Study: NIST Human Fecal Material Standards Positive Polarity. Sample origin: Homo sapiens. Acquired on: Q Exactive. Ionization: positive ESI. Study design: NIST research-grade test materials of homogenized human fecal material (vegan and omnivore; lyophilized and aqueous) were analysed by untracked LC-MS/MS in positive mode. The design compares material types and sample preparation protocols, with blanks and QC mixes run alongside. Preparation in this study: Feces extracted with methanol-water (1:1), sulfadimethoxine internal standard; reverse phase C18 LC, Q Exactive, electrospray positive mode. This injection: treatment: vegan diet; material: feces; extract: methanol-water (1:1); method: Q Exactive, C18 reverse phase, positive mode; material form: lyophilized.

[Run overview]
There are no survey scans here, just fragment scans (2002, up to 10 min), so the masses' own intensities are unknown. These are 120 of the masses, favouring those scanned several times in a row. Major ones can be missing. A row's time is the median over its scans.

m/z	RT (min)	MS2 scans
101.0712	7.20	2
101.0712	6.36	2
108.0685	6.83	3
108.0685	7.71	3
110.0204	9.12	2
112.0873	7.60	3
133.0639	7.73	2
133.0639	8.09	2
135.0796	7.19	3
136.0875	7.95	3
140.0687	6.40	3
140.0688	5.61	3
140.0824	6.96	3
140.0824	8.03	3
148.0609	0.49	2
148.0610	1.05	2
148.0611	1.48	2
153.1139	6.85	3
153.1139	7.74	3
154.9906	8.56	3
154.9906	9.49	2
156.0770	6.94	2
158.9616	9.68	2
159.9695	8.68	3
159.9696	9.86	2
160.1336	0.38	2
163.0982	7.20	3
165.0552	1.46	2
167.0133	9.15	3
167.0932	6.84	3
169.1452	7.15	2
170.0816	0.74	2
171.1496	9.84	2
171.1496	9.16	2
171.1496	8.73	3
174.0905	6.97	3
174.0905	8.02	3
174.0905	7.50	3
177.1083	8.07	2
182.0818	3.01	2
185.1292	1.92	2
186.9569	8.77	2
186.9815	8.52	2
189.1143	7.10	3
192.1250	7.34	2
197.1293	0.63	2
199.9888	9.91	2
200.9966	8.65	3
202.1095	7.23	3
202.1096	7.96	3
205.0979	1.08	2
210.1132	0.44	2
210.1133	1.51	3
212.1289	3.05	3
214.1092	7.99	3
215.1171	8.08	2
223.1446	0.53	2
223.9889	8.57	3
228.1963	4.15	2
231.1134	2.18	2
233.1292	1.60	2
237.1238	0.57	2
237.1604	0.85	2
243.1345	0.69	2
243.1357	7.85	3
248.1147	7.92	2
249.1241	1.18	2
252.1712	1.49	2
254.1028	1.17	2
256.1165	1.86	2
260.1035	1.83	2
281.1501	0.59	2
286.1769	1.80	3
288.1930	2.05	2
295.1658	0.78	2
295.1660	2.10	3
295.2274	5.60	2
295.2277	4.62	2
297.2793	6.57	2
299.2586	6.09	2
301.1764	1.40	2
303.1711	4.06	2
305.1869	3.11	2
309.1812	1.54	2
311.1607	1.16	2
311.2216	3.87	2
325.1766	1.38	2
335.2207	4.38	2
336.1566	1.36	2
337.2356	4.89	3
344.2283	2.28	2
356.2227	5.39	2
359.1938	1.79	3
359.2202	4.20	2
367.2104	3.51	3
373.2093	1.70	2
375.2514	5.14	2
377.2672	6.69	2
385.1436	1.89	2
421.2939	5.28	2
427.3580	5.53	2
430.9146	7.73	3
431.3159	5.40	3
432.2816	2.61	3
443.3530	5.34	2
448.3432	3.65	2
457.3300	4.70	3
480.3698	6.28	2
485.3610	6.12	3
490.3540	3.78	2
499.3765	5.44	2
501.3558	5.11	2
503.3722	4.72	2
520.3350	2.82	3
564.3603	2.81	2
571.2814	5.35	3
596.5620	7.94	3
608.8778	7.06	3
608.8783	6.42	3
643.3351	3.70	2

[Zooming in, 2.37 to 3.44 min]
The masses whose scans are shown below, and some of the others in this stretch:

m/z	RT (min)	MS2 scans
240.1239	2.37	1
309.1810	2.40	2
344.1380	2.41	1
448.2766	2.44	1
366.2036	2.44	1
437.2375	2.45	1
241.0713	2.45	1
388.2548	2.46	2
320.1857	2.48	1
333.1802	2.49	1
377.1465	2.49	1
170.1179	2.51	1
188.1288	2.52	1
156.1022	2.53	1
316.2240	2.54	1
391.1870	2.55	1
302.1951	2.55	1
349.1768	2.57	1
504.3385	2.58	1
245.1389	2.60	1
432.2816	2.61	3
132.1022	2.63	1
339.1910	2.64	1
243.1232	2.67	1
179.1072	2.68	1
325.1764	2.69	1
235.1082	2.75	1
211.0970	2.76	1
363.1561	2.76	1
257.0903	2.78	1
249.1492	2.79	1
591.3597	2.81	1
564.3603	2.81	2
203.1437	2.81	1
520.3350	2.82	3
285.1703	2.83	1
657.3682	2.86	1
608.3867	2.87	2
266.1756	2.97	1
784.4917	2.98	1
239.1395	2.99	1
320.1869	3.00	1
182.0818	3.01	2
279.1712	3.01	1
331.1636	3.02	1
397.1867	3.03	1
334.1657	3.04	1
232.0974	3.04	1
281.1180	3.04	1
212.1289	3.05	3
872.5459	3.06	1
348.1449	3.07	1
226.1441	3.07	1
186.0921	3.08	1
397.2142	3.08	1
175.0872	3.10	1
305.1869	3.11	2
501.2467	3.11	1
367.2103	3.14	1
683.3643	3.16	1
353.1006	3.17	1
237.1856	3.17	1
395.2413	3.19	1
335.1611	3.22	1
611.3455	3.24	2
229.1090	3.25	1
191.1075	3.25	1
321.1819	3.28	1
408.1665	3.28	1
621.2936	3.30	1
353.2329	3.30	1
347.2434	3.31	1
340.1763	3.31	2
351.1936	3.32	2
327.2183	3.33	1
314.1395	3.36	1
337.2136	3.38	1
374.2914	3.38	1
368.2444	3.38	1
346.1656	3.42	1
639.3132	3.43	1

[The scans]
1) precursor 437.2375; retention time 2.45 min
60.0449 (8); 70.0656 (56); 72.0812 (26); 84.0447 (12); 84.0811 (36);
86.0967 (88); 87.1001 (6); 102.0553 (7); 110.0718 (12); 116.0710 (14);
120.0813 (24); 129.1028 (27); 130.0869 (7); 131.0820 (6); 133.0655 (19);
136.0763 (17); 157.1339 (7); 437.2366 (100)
Small ions: 157.1339 C8H17N2O+, 136.0763 C8H10NO+, 131.0820 C5H11N2O2+, 130.0869 C6H12NO2+, 129.1028 C6H13N2O+, 120.0813 C8H10N+, 116.0710 C5H10NO2+, 110.0718 C5H8N3+, 102.0553 C4H8NO2+, 86.0967 C5H12N+, 84.0811 C5H10N+, 84.0447 C4H6NO+, 72.0812 C4H10N+, 70.0656 C4H8N+, 60.0449 C2H6NO+.

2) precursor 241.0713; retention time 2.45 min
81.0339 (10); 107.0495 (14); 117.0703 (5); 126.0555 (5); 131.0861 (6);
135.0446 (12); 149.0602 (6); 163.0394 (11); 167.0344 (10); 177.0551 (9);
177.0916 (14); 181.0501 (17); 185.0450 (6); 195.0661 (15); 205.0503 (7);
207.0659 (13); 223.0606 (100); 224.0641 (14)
C11H13O6+; most likely C11H12O6 as [M+H]+. No structure assigned. Confidence 0.98.
Annotated peaks: 81.0339 C5H5O+ loss of C6H8O5; 107.0495 C7H7O+ loss of C4H6O5; 117.0703 C9H9+ loss of C2H4O6; 135.0446 C8H7O2+ loss of C3H6O4; 149.0602 C9H9O2+ loss of C2H4O4; 163.0394 C9H7O3+ loss of C2H6O3; 167.0344 C8H7O4+ loss of C3H6O2; 177.0551 C10H9O3+ loss of CH2O2 + H2O; 181.0501 C9H9O4+ loss of C2H4O2; 185.0450 C8H9O5+ loss of C3H4O; 195.0661 C10H11O4+ loss of CH2O2; 205.0503 C11H9O4+ loss of 2 H2O; 223.0606 C11H11O5+ loss of H2O

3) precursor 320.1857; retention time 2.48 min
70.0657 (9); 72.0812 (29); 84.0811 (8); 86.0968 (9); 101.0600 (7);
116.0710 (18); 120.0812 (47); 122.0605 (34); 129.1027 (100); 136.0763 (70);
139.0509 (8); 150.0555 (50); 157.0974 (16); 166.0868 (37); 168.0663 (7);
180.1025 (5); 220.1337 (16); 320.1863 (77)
Ion formula C18H26NO4+; adduct and structure open. Confidence 0.98.
Annotated peaks: 70.0657 C4H8N+; 72.0812 C4H10N+; 84.0811 C5H10N+; 86.0968 C5H12N+; 101.0600 C5H9O2+; 116.0710 C5H10NO2+; 120.0812 C8H10N+; 122.0605 C7H8NO+ loss of C11H18O3; 136.0763 C8H10NO+ loss of C10H16O3; 150.0555 C8H8NO2+ loss of C10H18O2; 166.0868 C9H12NO2+ loss of C9H14O2; 168.0663 C8H10NO3+ loss of C10H16O; 180.1025 C10H14NO2+ loss of C8H12O2; 220.1337 C13H18NO2+ loss of C5H8O2; 320.1863 C18H26NO4+ (precursor)

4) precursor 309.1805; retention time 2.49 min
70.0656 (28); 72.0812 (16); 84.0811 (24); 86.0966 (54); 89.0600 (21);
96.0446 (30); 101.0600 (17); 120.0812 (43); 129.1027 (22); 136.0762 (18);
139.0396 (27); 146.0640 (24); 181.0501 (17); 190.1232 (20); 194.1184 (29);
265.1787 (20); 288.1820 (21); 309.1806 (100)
Small ions: 139.0396 C7H7O3+, 136.0762 C8H10NO+, 129.1027 C6H13N2O+, 120.0812 C8H10N+, 101.0600 C5H9O2+, 96.0446 C5H6NO+, 89.0600 C4H9O2+, 86.0966 C5H12N+, 84.0811 C5H10N+, 72.0812 C4H10N+, 70.0656 C4H8N+.

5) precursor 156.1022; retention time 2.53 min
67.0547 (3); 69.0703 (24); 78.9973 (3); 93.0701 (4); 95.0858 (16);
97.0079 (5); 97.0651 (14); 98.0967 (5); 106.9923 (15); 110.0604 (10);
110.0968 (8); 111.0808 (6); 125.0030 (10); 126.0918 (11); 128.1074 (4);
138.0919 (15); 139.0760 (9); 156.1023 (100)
C8H14NO2+; most likely C8H13NO2 as [M+H]+. No structure assigned. Confidence 0.79.
Annotated peaks: 67.0547 C5H7+ loss of C3H7NO2; 69.0703 C5H9+ loss of C3H5NO2; 93.0701 C7H9+ loss of CH5NO2; 95.0858 C7H11+ loss of CH3NO2; 97.0651 C6H9O+ loss of C2H5NO; 98.0967 C6H12N+ loss of C2H2O2; 110.0604 C6H8NO+ loss of C2H6O; 110.0968 C7H12N+ loss of CH2O2; 111.0808 C7H11O+ loss of CH3NO; 126.0918 C7H12NO+ loss of CH2O; 128.1074 C7H14NO+ loss of CO; 138.0919 C8H12NO+ loss of H2O; 139.0760 C8H11O2+ loss of NH3; 156.1023 C8H14NO2+ (precursor)

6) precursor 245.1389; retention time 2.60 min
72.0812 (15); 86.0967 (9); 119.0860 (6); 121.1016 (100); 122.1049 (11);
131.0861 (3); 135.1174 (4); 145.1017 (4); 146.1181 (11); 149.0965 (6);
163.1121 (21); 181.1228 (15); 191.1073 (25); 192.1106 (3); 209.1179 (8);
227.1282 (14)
C12H21O5+; most likely C12H20O5 as [M+H]+. No structure assigned. Confidence 0.99.
Annotated peaks: 119.0860 C9H11+; 121.1016 C9H13+ loss of C3H8O5; 135.1174 C10H15+ loss of C2H6O5; 145.1017 C11H13+; 149.0965 C10H13O+; 163.1121 C11H15O+; 181.1228 C11H17O2+ loss of CH2O2 + H2O; 191.1073 C12H15O2+ loss of 3 H2O; 209.1179 C12H17O3+ loss of 2 H2O; 227.1282 C12H19O4+ loss of H2O

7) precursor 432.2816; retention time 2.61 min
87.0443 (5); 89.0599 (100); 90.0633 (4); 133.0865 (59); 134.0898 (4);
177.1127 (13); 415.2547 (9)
Likely Nonaethylene glycol, OCCOCCOCCOCCOCCOCCOCCOCCOCCO (C18H38O10, [M+NH4]+). Confidence 0.88. Likely class: Organooxygen compounds.
Candidates for C18H38O10 [M+NH4]+, with the chance of each: Nonaethylene glycol, OCCOCCOCCOCCOCCOCCOCCOCCOCCO (88%); not listed (12%)
Annotated peaks: 87.0443 C4H7O2+; 89.0599 C4H9O2+ (*CCOCCO); 133.0865 C6H13O3+ (*CCOCCOCCO); 177.1127 C8H17O4+ (*CCOCCOCCOCCO); 415.2547 C18H39O10+ loss of NH3

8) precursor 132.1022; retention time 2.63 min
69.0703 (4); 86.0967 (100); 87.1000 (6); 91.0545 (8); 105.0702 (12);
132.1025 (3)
Tentatively Leucine, CC(C)CC(N)C(=O)O or a related isomer (C6H13NO2, [M+H]+). Confidence 0.61. Likely class: Carboxylic acids and derivatives.
Annotated peaks: 69.0703 C5H9+ loss of CH5NO2; 86.0967 C5H12N+ loss of CH2O2; 132.1025 C6H14NO2+ (precursor)

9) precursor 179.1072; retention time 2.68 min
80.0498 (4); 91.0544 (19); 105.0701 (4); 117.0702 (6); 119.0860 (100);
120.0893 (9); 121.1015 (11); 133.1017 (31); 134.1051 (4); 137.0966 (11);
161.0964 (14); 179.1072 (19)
Ion formula C11H15O2+; adduct and structure open. Confidence 1.00.
Annotated peaks: 91.0544 C7H7+ loss of C4H8O2; 105.0701 C8H9+ loss of C3H6O2; 117.0702 C9H9+ loss of C2H6O2; 119.0860 C9H11+ loss of C2H4O2; 121.1015 C9H13+ loss of C2H2O2; 133.1017 C10H13+ loss of CH2O2; 137.0966 C9H13O+ loss of C2H2O; 161.0964 C11H13O+ loss of H2O; 179.1072 C11H15O2+ (precursor)

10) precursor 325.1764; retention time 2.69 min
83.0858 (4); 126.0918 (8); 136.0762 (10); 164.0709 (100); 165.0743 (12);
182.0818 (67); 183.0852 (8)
Tentative composition C16H25N2O5+. This ion alone may not settle the call. Confidence 0.71.
Annotated peaks: 126.0918 C7H12NO+ loss of C9H13NO4; 136.0762 C8H10NO+ loss of C8H15NO4; 164.0709 C9H10NO2+ loss of C7H15NO3; 182.0818 C9H12NO3+ loss of C7H13NO2

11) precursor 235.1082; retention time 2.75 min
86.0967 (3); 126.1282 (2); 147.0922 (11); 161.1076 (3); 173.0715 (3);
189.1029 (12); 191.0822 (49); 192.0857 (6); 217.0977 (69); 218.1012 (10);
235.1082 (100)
Tentatively 4-(2-hydroxyethyl)-6,7-dimethyl-1H-quinoxaline-2,3-dione, Cc1cc2[nH]c(=O)c(=O)n(CCO)c2cc1C (C12H14N2O3, [M+H]+). Confidence 0.56.
Candidates for C12H14N2O3 [M+H]+, with the chance of each: 4-(2-hydroxyethyl)-6,7-dimethyl-1H-quinoxaline-2,3-dione, Cc1cc2[nH]c(=O)c(=O)n(CCO)c2cc1C (56%); not listed (44%)
Annotated peaks: 147.0922 C9H11N2+ loss of C3H4O3; 161.1076 C10H13N2+ loss of C2H2O3; 189.1029 C11H13N2O+ loss of CH2O2; 191.0822 C10H11N2O2+ loss of C2H4O; 217.0977 C12H13N2O2+ loss of H2O; 235.1082 C12H15N2O3+ (precursor)

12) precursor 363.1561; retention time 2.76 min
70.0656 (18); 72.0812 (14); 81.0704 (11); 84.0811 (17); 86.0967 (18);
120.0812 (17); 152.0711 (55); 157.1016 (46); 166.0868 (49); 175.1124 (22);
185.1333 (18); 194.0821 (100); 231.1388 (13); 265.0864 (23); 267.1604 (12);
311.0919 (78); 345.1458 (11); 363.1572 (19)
Tentative composition C18H23N2O6+. Confidence 0.59.
Annotated peaks: 70.0656 C4H8N+; 72.0812 C4H10N+; 81.0704 C6H9+; 84.0811 C5H10N+; 86.0967 C5H12N+; 120.0812 C8H10N+; 152.0711 C8H10NO2+; 157.1016 C12H13+; 166.0868 C9H12NO2+ loss of C9H11NO4; 175.1124 C12H15O+ loss of C6H8N2O5; 185.1333 C14H17+ loss of C4H6N2O6; 194.0821 C10H12NO3+ loss of C8H11NO3; 231.1388 C15H19O2+ loss of C3H4N2O4; 265.0864 C17H13O3+; 267.1604 C15H23O4+ loss of C3N2O2; 345.1458 C18H21N2O5+ loss of H2O; 363.1572 C18H23N2O6+ (precursor)

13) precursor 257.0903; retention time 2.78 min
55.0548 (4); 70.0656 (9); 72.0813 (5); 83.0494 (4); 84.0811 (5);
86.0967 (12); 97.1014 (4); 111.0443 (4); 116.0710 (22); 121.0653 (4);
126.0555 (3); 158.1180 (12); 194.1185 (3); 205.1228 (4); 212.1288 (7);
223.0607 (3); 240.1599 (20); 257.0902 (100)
Elutes with scan 11, and the two masses fit one molecule, C12H14N2O3, as [M+H]+ there and [M+Na]+ here. That would make the ion C12H14N2NaO3+.
Annotated peaks: 55.0548 C4H7+; 70.0656 C4H8N+ loss of C8H6NNaO3; 72.0813 C4H10N+ loss of C8H4NNaO3; 83.0494 C5H7O+ loss of C7H7N2NaO2; 84.0811 C5H10N+ loss of C7H4NNaO3; 111.0443 C6H7O2+ loss of C6H7N2NaO; 116.0710 C5H10NO2+ loss of C7H4NNaO; 121.0653 C8H9O+ loss of C4H5N2NaO2; 126.0555 C6H8NO2+ loss of C6H6NNaO; 257.0902 C12H14N2NaO3+ (precursor)

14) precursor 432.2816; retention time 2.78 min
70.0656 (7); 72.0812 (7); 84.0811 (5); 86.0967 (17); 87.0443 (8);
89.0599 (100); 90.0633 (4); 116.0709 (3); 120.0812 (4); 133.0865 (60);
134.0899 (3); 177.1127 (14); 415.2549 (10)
Likely Nonaethylene glycol, OCCOCCOCCOCCOCCOCCOCCOCCOCCO (C18H38O10, [M+NH4]+). Confidence 0.83. Likely class: Organooxygen compounds.
Candidates for C18H38O10 [M+NH4]+, with the chance of each: Nonaethylene glycol, OCCOCCOCCOCCOCCOCCOCCOCCOCCO (83%); not listed (17%)
Annotated peaks: 87.0443 C4H7O2+; 89.0599 C4H9O2+ (*CCOCCO); 133.0865 C6H13O3+ (*CCOCCOCCO); 177.1127 C8H17O4+ (*CCOCCOCCOCCO); 415.2549 C18H39O10+ loss of NH3

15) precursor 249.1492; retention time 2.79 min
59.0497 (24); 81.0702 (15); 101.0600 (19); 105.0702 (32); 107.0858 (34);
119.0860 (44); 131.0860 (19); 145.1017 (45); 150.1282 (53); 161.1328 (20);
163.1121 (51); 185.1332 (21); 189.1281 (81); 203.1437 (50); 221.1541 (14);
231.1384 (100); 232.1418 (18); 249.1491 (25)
Ion formula C15H21O3+; adduct and structure open. Confidence 1.00.
Annotated peaks: 59.0497 C3H7O+ loss of C12H14O2; 81.0702 C6H9+ loss of C9H12O3; 101.0600 C5H9O2+ loss of C10H12O; 105.0702 C8H9+ loss of C7H12O3; 107.0858 C8H11+ loss of C7H10O3; 119.0860 C9H11+ loss of C6H10O3; 131.0860 C10H11+ loss of C5H10O3; 145.1017 C11H13+ loss of C4H8O3; 161.1328 C12H17+ loss of C3H4O3; 163.1121 C11H15O+ loss of C4H6O2; 185.1332 C14H17+ loss of CH2O2 + H2O; 189.1281 C13H17O+ loss of C2H4O2; 203.1437 C14H19O+ loss of CH2O2; 221.1541 C14H21O2+ loss of CO; 231.1384 C15H19O2+ loss of H2O; 249.1491 C15H21O3+ (precursor)

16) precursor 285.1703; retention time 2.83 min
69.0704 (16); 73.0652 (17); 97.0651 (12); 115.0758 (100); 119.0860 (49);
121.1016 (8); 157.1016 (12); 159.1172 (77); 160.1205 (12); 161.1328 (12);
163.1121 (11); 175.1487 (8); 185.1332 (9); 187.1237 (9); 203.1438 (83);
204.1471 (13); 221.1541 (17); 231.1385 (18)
C15H25O5+; most likely C15H24O5 as [M+H]+. No structure assigned. Confidence 0.77.
Annotated peaks: 69.0704 C5H9+; 73.0652 C4H9O+; 97.0651 C6H9O+ loss of C9H16O4; 115.0758 C6H11O2+ loss of C9H14O3; 119.0860 C9H11+ loss of C6H14O5; 121.1016 C9H13+ loss of C6H12O5; 157.1016 C12H13+; 159.1172 C12H15+; 161.1328 C12H17+ loss of C3H8O5; 163.1121 C11H15O+ loss of C4H10O4; 175.1487 C13H19+ loss of C2H6O5; 185.1332 C14H17+; 203.1438 C14H19O+; 221.1541 C14H21O2+ loss of CH2O2 + H2O; 231.1385 C15H19O2+ loss of 3 H2O

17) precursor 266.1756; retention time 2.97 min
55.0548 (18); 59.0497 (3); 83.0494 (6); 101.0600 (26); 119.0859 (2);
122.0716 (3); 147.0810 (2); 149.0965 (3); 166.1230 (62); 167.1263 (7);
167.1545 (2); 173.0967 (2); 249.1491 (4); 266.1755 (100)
Ion formula C15H24NO3+; adduct and structure open. Confidence 0.98.
Annotated peaks: 55.0548 C4H7+; 59.0497 C3H7O+; 83.0494 C5H7O+ loss of C10H17NO2; 101.0600 C5H9O2+ loss of C10H15NO; 149.0965 C10H13O+ loss of C5H11NO2; 166.1230 C10H16NO+ loss of C5H8O2; 249.1491 C15H21O3+ loss of NH3; 266.1755 C15H24NO3+ (precursor)

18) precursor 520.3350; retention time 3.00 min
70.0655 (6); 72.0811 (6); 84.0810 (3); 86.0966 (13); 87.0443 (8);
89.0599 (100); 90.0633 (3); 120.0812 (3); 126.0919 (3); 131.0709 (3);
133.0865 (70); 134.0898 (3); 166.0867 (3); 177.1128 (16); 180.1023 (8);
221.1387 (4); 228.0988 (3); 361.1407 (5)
Ion formula C22H50NO12+; adduct and structure open. Confidence 0.98. Likely class: Organooxygen compounds.
Annotated peaks: 87.0443 C4H7O2+; 89.0599 C4H9O2+; 133.0865 C6H13O3+; 177.1128 C8H17O4+; 180.1023 C10H14NO2+

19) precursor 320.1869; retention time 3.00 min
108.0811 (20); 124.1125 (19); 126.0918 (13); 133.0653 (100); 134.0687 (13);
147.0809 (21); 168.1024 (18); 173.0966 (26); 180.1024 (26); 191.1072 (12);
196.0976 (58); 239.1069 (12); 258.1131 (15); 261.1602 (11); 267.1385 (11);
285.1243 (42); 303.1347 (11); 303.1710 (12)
Ion formula C18H26NO4+; adduct and structure open. Confidence 1.00.
Annotated peaks: 133.0653 C9H9O+ loss of C9H17NO3; 147.0809 C10H11O+ loss of C8H15NO3; 168.1024 C9H14NO2+ loss of C9H12O2; 173.0966 C12H13O+ loss of C6H13NO3; 180.1024 C10H14NO2+ loss of C8H12O2; 191.1072 C12H15O2+ loss of C6H11NO2; 196.0976 C10H14NO3+ loss of C8H12O; 239.1069 C16H15O2+; 258.1131 C15H16NO3+; 267.1385 C18H19O2+ loss of 2 H2O + NH3

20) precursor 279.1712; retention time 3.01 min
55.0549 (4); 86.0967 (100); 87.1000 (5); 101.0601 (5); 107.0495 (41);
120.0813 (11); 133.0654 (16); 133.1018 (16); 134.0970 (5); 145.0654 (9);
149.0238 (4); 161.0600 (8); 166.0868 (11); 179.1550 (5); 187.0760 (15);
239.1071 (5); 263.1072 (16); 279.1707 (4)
C15H23N2O3+; most likely C15H22N2O3 as [M+H]+. No structure assigned. Confidence 0.84.
Candidates for C15H22N2O3 [M+H]+, with the chance of each: H-Leu-Phe-OH, CC(C)CC(N)C(=O)NC(Cc1ccccc1)C(=O)O (7%); H-Ile-Phe, CCC(C)C(N)C(=O)NC(Cc1ccccc1)C(=O)O (6%); not listed (87%)
Annotated peaks: 86.0967 C5H12N+ loss of C10H11NO3; 101.0601 C5H9O2+ loss of C10H14N2O; 107.0495 C7H7O+ loss of C8H16N2O2; 120.0813 C8H10N+ loss of C7H13NO3; 133.0654 C9H9O+ loss of C6H14N2O2; 133.1018 C10H13+ loss of C5H10N2O3; 134.0970 C9H12N+ loss of C6H11NO3; 145.0654 C10H9O+ loss of C5H14N2O2; 161.0600 C10H9O2+ loss of C5H14N2O; 166.0868 C9H12NO2+ loss of C6H11NO; 179.1550 C11H19N2+ loss of C4H4O3; 187.0760 C12H11O2+; 279.1707 C15H23N2O3+ (precursor)

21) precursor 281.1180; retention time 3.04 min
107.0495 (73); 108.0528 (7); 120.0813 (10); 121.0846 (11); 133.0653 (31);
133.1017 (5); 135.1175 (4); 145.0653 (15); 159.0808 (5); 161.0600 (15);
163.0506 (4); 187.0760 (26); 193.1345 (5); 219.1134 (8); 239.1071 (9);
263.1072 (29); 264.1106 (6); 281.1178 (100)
Level 4: C18H17O3+.
Annotated peaks: 107.0495 C7H7O+ loss of C11H10O2; 133.0653 C9H9O+ loss of C9H8O2; 133.1017 C10H13+ loss of C8H4O3; 145.0653 C10H9O+ loss of C8H8O2; 159.0808 C11H11O+ loss of C7H6O2; 161.0600 C10H9O2+ loss of C8H8O; 187.0760 C12H11O2+ loss of C6H6O; 239.1071 C16H15O2+ loss of C2H2O; 263.1072 C18H15O2+ loss of H2O; 281.1178 C18H17O3+ (precursor)

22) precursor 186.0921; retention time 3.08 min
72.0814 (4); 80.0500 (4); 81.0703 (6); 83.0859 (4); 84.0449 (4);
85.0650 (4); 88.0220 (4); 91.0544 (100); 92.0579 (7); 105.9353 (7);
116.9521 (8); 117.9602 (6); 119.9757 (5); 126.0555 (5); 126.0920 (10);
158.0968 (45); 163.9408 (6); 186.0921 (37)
Ion formula C12H12NO+; adduct and structure open. Confidence 1.00.
Annotated peaks: 81.0703 C6H9+ loss of C6H3NO; 84.0449 C4H6NO+ loss of C8H6; 91.0544 C7H7+ loss of C5H5NO; 158.0968 C11H12N+ loss of CO; 186.0921 C12H12NO+ (precursor)

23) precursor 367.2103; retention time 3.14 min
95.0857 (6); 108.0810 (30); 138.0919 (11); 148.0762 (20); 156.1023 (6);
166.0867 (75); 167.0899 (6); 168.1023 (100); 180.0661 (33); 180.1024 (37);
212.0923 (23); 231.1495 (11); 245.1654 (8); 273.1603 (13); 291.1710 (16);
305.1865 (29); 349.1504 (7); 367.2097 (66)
Ion formula C18H32NaO6+; adduct and structure open. This ion alone may not settle the call. Much of the strong signal is not assigned to this ion.

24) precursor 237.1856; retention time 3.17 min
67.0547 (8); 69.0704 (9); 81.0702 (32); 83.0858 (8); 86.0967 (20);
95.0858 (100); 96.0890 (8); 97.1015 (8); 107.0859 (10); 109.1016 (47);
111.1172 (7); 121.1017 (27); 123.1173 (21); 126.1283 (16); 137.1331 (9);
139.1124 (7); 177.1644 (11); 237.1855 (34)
Level 4: C15H25O2+.
Annotated peaks: 67.0547 C5H7+ loss of C10H18O2; 69.0704 C5H9+ loss of C10H16O2; 81.0702 C6H9+ loss of C9H16O2; 83.0858 C6H11+ loss of C9H14O2; 95.0858 C7H11+ loss of C8H14O2; 97.1015 C7H13+ loss of C8H12O2; 107.0859 C8H11+ loss of C7H14O2; 109.1016 C8H13+ loss of C7H12O2; 111.1172 C8H15+ loss of C7H10O2; 121.1017 C9H13+ loss of C6H12O2; 123.1173 C9H15+ loss of C6H10O2; 137.1331 C10H17+ loss of C5H8O2; 139.1124 C9H15O+ loss of C6H10O; 177.1644 C13H21+ loss of C2H4O2; 237.1855 C15H25O2+ (precursor)

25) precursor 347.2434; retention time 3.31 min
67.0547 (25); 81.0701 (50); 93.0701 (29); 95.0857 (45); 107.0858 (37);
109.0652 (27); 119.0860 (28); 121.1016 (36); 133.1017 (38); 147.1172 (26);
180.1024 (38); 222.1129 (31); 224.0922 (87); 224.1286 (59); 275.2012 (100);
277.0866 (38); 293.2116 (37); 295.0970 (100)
C18H35O6+; most likely C18H34O6 as [M+H]+. No structure assigned. Confidence 0.92.
Annotated peaks: 67.0547 C5H7+; 81.0701 C6H9+; 93.0701 C7H9+; 95.0857 C7H11+; 107.0858 C8H11+; 109.0652 C7H9O+; 119.0860 C9H11+; 121.1016 C9H13+; 133.1017 C10H13+; 147.1172 C11H15+; 275.2012 C18H27O2+; 293.2116 C18H29O3+ loss of 3 H2O

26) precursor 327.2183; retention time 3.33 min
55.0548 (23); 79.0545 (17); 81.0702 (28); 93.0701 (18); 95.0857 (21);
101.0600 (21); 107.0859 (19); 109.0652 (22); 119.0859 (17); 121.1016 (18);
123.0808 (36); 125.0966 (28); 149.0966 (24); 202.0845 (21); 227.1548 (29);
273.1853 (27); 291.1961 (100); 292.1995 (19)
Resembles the [M+H-2H2O]+ spectrum of FA 18:2;O3 (m/z 293.2111); the precursor differs by +H2O2. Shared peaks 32, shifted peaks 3. Ion formula C18H31O5+. The scaffold is a hypothesis.
Annotated peaks: 55.0548 C4H7+; 79.0545 C6H7+; 81.0702 C6H9+; 93.0701 C7H9+; 95.0857 C7H11+; 101.0600 C5H9O2+; 107.0859 C8H11+; 109.0652 C7H9O+; 119.0859 C9H11+; 121.1016 C9H13+; 123.0808 C8H11O+; 125.0966 C8H13O+; 149.0966 C10H13O+ loss of C8H18O4; 273.1853 C18H25O2+ loss of 3 H2O; 291.1961 C18H27O3+ loss of 2 H2O

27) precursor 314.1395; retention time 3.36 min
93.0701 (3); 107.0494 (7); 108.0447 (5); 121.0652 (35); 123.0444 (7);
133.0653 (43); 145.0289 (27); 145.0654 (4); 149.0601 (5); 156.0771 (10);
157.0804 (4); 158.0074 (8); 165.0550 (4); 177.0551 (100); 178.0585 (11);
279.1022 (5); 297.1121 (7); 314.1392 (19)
[M+H]+ of C18H19NO4. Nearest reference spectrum feruloyltyramine, COc1cc(C=CC(O)=NCCc2ccc(O)cc2)ccc1O; the fit is partial, so an isomer is as likely. Class: Benzenoids > Phenols.
Annotated peaks: 93.0701 C7H9+; 121.0652 C8H9O+ loss of C10H11NO3; 145.0289 C9H5O2+ loss of C9H15NO2; 177.0551 C10H9O3+ loss of C8H11NO; 314.1392 C18H20NO4+ (precursor)

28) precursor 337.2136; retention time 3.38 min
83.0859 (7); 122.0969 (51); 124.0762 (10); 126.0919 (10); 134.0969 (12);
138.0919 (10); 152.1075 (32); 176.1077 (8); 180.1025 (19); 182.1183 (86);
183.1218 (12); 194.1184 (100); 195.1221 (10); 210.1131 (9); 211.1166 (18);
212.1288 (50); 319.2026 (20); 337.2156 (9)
C18H29N2O4+; most likely C18H28N2O4 as [M+H]+. No structure assigned. This scan alone may not settle the call. Confidence 0.70.
Annotated peaks: 83.0859 C6H11+; 122.0969 C8H12N+; 124.0762 C7H10NO+; 126.0919 C7H12NO+; 134.0969 C9H12N+; 138.0919 C8H12NO+ loss of C10H17NO3; 152.1075 C9H14NO+ loss of C9H15NO3; 176.1077 C11H14NO+ loss of C7H15NO3; 180.1025 C10H14NO2+ loss of C8H15NO2; 182.1183 C10H16NO2+ loss of C8H13NO2; 194.1184 C11H16NO2+ loss of C7H13NO2; 210.1131 C11H16NO3+ loss of C7H13NO; 212.1288 C11H18NO3+ loss of C7H11NO; 319.2026 C18H27N2O3+ loss of H2O; 337.2156 C18H29N2O4+ (precursor)

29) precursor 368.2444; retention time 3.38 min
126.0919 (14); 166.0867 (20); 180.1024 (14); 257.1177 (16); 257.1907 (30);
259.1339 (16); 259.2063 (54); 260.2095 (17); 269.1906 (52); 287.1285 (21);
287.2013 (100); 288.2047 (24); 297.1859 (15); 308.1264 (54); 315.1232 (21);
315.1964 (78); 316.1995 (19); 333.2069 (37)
Ion formula C20H34NO5+; adduct and structure open. Confidence 1.00.
Annotated peaks: 166.0867 C9H12NO2+; 180.1024 C10H14NO2+ loss of C10H20O3; 257.1907 C18H25O+; 259.2063 C18H27O+ loss of C2H7NO4; 269.1906 C19H25O+; 287.2013 C19H27O2+; 297.1859 C20H25O2+; 315.1964 C20H27O3+ loss of 2 H2O + NH3; 333.2069 C20H29O4+ loss of H2O + NH3

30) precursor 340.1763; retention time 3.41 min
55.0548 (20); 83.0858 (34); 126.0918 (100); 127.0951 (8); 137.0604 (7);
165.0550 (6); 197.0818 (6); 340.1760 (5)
Tentative composition C17H26NO6+. Confidence 0.86.
Annotated peaks: 55.0548 C4H7+; 83.0858 C6H11+; 126.0918 C7H12NO+; 137.0604 C8H9O2+; 165.0550 C9H9O3+ loss of C8H17NO3; 197.0818 C10H13O4+ loss of C7H13NO2; 340.1760 C17H26NO6+ (precursor)

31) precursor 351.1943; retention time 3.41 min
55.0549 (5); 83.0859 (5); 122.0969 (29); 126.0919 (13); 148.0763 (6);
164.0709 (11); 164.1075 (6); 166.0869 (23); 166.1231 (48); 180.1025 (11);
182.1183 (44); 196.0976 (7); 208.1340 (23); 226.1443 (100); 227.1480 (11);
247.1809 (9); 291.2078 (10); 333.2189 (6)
Small ions: 166.1231 C10H16NO+, 164.1075 C10H14NO+, 126.0919 C7H12NO+, 122.0969 C8H12N+, 83.0859 C6H11+, 55.0549 C4H7+.

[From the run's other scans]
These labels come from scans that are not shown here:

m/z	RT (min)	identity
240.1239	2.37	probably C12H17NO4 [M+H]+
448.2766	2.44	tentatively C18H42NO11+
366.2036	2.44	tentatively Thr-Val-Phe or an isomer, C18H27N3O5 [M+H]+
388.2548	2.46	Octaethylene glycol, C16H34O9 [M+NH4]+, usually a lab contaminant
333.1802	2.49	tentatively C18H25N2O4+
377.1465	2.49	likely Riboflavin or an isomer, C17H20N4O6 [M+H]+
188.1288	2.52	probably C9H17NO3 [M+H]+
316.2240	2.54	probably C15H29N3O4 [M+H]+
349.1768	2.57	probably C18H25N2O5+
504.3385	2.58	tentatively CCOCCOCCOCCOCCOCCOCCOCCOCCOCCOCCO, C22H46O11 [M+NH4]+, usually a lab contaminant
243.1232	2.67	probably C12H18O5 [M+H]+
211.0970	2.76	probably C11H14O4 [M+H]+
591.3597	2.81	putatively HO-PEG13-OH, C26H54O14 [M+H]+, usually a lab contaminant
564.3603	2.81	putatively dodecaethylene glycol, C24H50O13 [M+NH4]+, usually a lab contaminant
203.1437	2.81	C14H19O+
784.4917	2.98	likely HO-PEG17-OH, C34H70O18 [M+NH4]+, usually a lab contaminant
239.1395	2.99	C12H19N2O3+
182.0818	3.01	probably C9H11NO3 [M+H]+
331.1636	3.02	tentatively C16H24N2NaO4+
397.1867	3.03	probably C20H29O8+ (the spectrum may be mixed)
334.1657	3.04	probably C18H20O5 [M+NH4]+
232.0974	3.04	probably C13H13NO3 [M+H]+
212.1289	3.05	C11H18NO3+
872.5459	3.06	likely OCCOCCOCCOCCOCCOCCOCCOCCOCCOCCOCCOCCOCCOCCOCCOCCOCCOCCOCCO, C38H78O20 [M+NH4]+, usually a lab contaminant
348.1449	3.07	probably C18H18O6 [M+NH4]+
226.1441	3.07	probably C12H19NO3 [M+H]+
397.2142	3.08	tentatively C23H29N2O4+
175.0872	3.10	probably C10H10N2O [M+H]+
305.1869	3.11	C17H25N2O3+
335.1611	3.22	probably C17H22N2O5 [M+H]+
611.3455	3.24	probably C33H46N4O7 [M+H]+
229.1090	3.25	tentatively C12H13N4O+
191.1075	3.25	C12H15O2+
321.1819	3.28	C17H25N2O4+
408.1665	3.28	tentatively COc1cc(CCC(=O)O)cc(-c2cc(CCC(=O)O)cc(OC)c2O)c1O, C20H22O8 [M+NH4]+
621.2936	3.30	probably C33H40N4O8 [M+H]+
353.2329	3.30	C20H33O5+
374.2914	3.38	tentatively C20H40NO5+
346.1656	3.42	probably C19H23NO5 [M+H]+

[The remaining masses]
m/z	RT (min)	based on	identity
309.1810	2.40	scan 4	unknown
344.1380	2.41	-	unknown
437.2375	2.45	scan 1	unknown
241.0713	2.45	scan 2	probably C11H12O6 [M+H]+
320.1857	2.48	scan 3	C18H26NO4+
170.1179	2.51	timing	probably [M+H-H2O]+ of the molecule that gives 188.1288 (C9H17NO3)
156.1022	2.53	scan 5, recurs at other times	probably C8H13NO2 [M+H]+ (perhaps background, or a peak's tail)
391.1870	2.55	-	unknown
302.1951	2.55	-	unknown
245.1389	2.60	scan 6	probably C12H20O5 [M+H]+
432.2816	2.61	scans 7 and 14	likely Nonaethylene glycol, C18H38O10 [M+NH4]+, usually a lab contaminant
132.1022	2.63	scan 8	tentatively Leucine or an isomer, C6H13NO2 [M+H]+
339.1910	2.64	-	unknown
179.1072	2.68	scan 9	C11H15O2+
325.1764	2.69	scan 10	tentatively C16H25N2O5+
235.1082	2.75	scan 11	tentatively 4-(2-hydroxyethyl)-6,7-dimethyl-1H-quinoxaline-2,3-dione, C12H14N2O3 [M+H]+
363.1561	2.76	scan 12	tentatively C18H23N2O6+
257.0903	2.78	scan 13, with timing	probably [M+Na]+ of the molecule that gives 235.1082 (C12H14N2O3)
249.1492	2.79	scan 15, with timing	probably [M+H-2H2O]+ of the molecule that gives 285.1703 (C15H24O5)
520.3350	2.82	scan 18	C22H50NO12+, in a PEG-type series, so probably a contaminant
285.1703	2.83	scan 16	probably C15H24O5 [M+H]+
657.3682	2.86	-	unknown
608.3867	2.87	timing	probably [M+NH4]+ of the molecule that gives 591.3597 (putatively HO-PEG13-OH), usually a lab contaminant
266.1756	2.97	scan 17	C15H24NO3+
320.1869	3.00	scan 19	C18H26NO4+
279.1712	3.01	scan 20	probably C15H22N2O3 [M+H]+
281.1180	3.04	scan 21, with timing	probably [M+H-2H2O]+ of the molecule that gives 334.1657 (C18H20O5)
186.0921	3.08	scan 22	C12H12NO+
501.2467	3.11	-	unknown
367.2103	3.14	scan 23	probably C18H32NaO6+ (the spectrum may be mixed)
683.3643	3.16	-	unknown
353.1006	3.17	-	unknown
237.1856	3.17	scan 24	C15H25O2+
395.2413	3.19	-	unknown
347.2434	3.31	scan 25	probably C18H34O6 [M+H]+
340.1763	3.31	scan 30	tentatively C17H26NO6+
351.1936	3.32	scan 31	unknown
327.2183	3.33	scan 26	C18H31O5+
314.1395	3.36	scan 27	tentatively feruloyltyramine or an isomer, C18H19NO4 [M+H]+
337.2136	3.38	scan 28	probably C18H28N2O4 [M+H]+
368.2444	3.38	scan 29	C20H34NO5+
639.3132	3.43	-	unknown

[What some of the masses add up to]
- At 2.52 min, 2 masses probably come from one molecule, C9H17NO3: 188.1288 [M+H]+ and 170.1179 [M+H-H2O]+.
- At 2.75 min, 2 masses probably come from one molecule, tentatively 4-(2-hydroxyethyl)-6,7-dimethyl-1H-quinoxaline-2,3-dione (C12H14N2O3): 235.1082 [M+H]+ and 257.0903 [M+Na]+.
- At 2.81 min, 2 masses probably come from one molecule, putatively HO-PEG13-OH (C26H54O14), usually a lab contaminant: 591.3597 [M+H]+ and 608.3867 [M+NH4]+.
- At 2.83 min, 2 masses probably come from one molecule, C15H24O5: 285.1703 [M+H]+ and 249.1492 [M+H-2H2O]+.
- At 3.04 min, 2 masses probably come from one molecule, C18H20O5: 334.1657 [M+NH4]+ and 281.1180 [M+H-2H2O]+.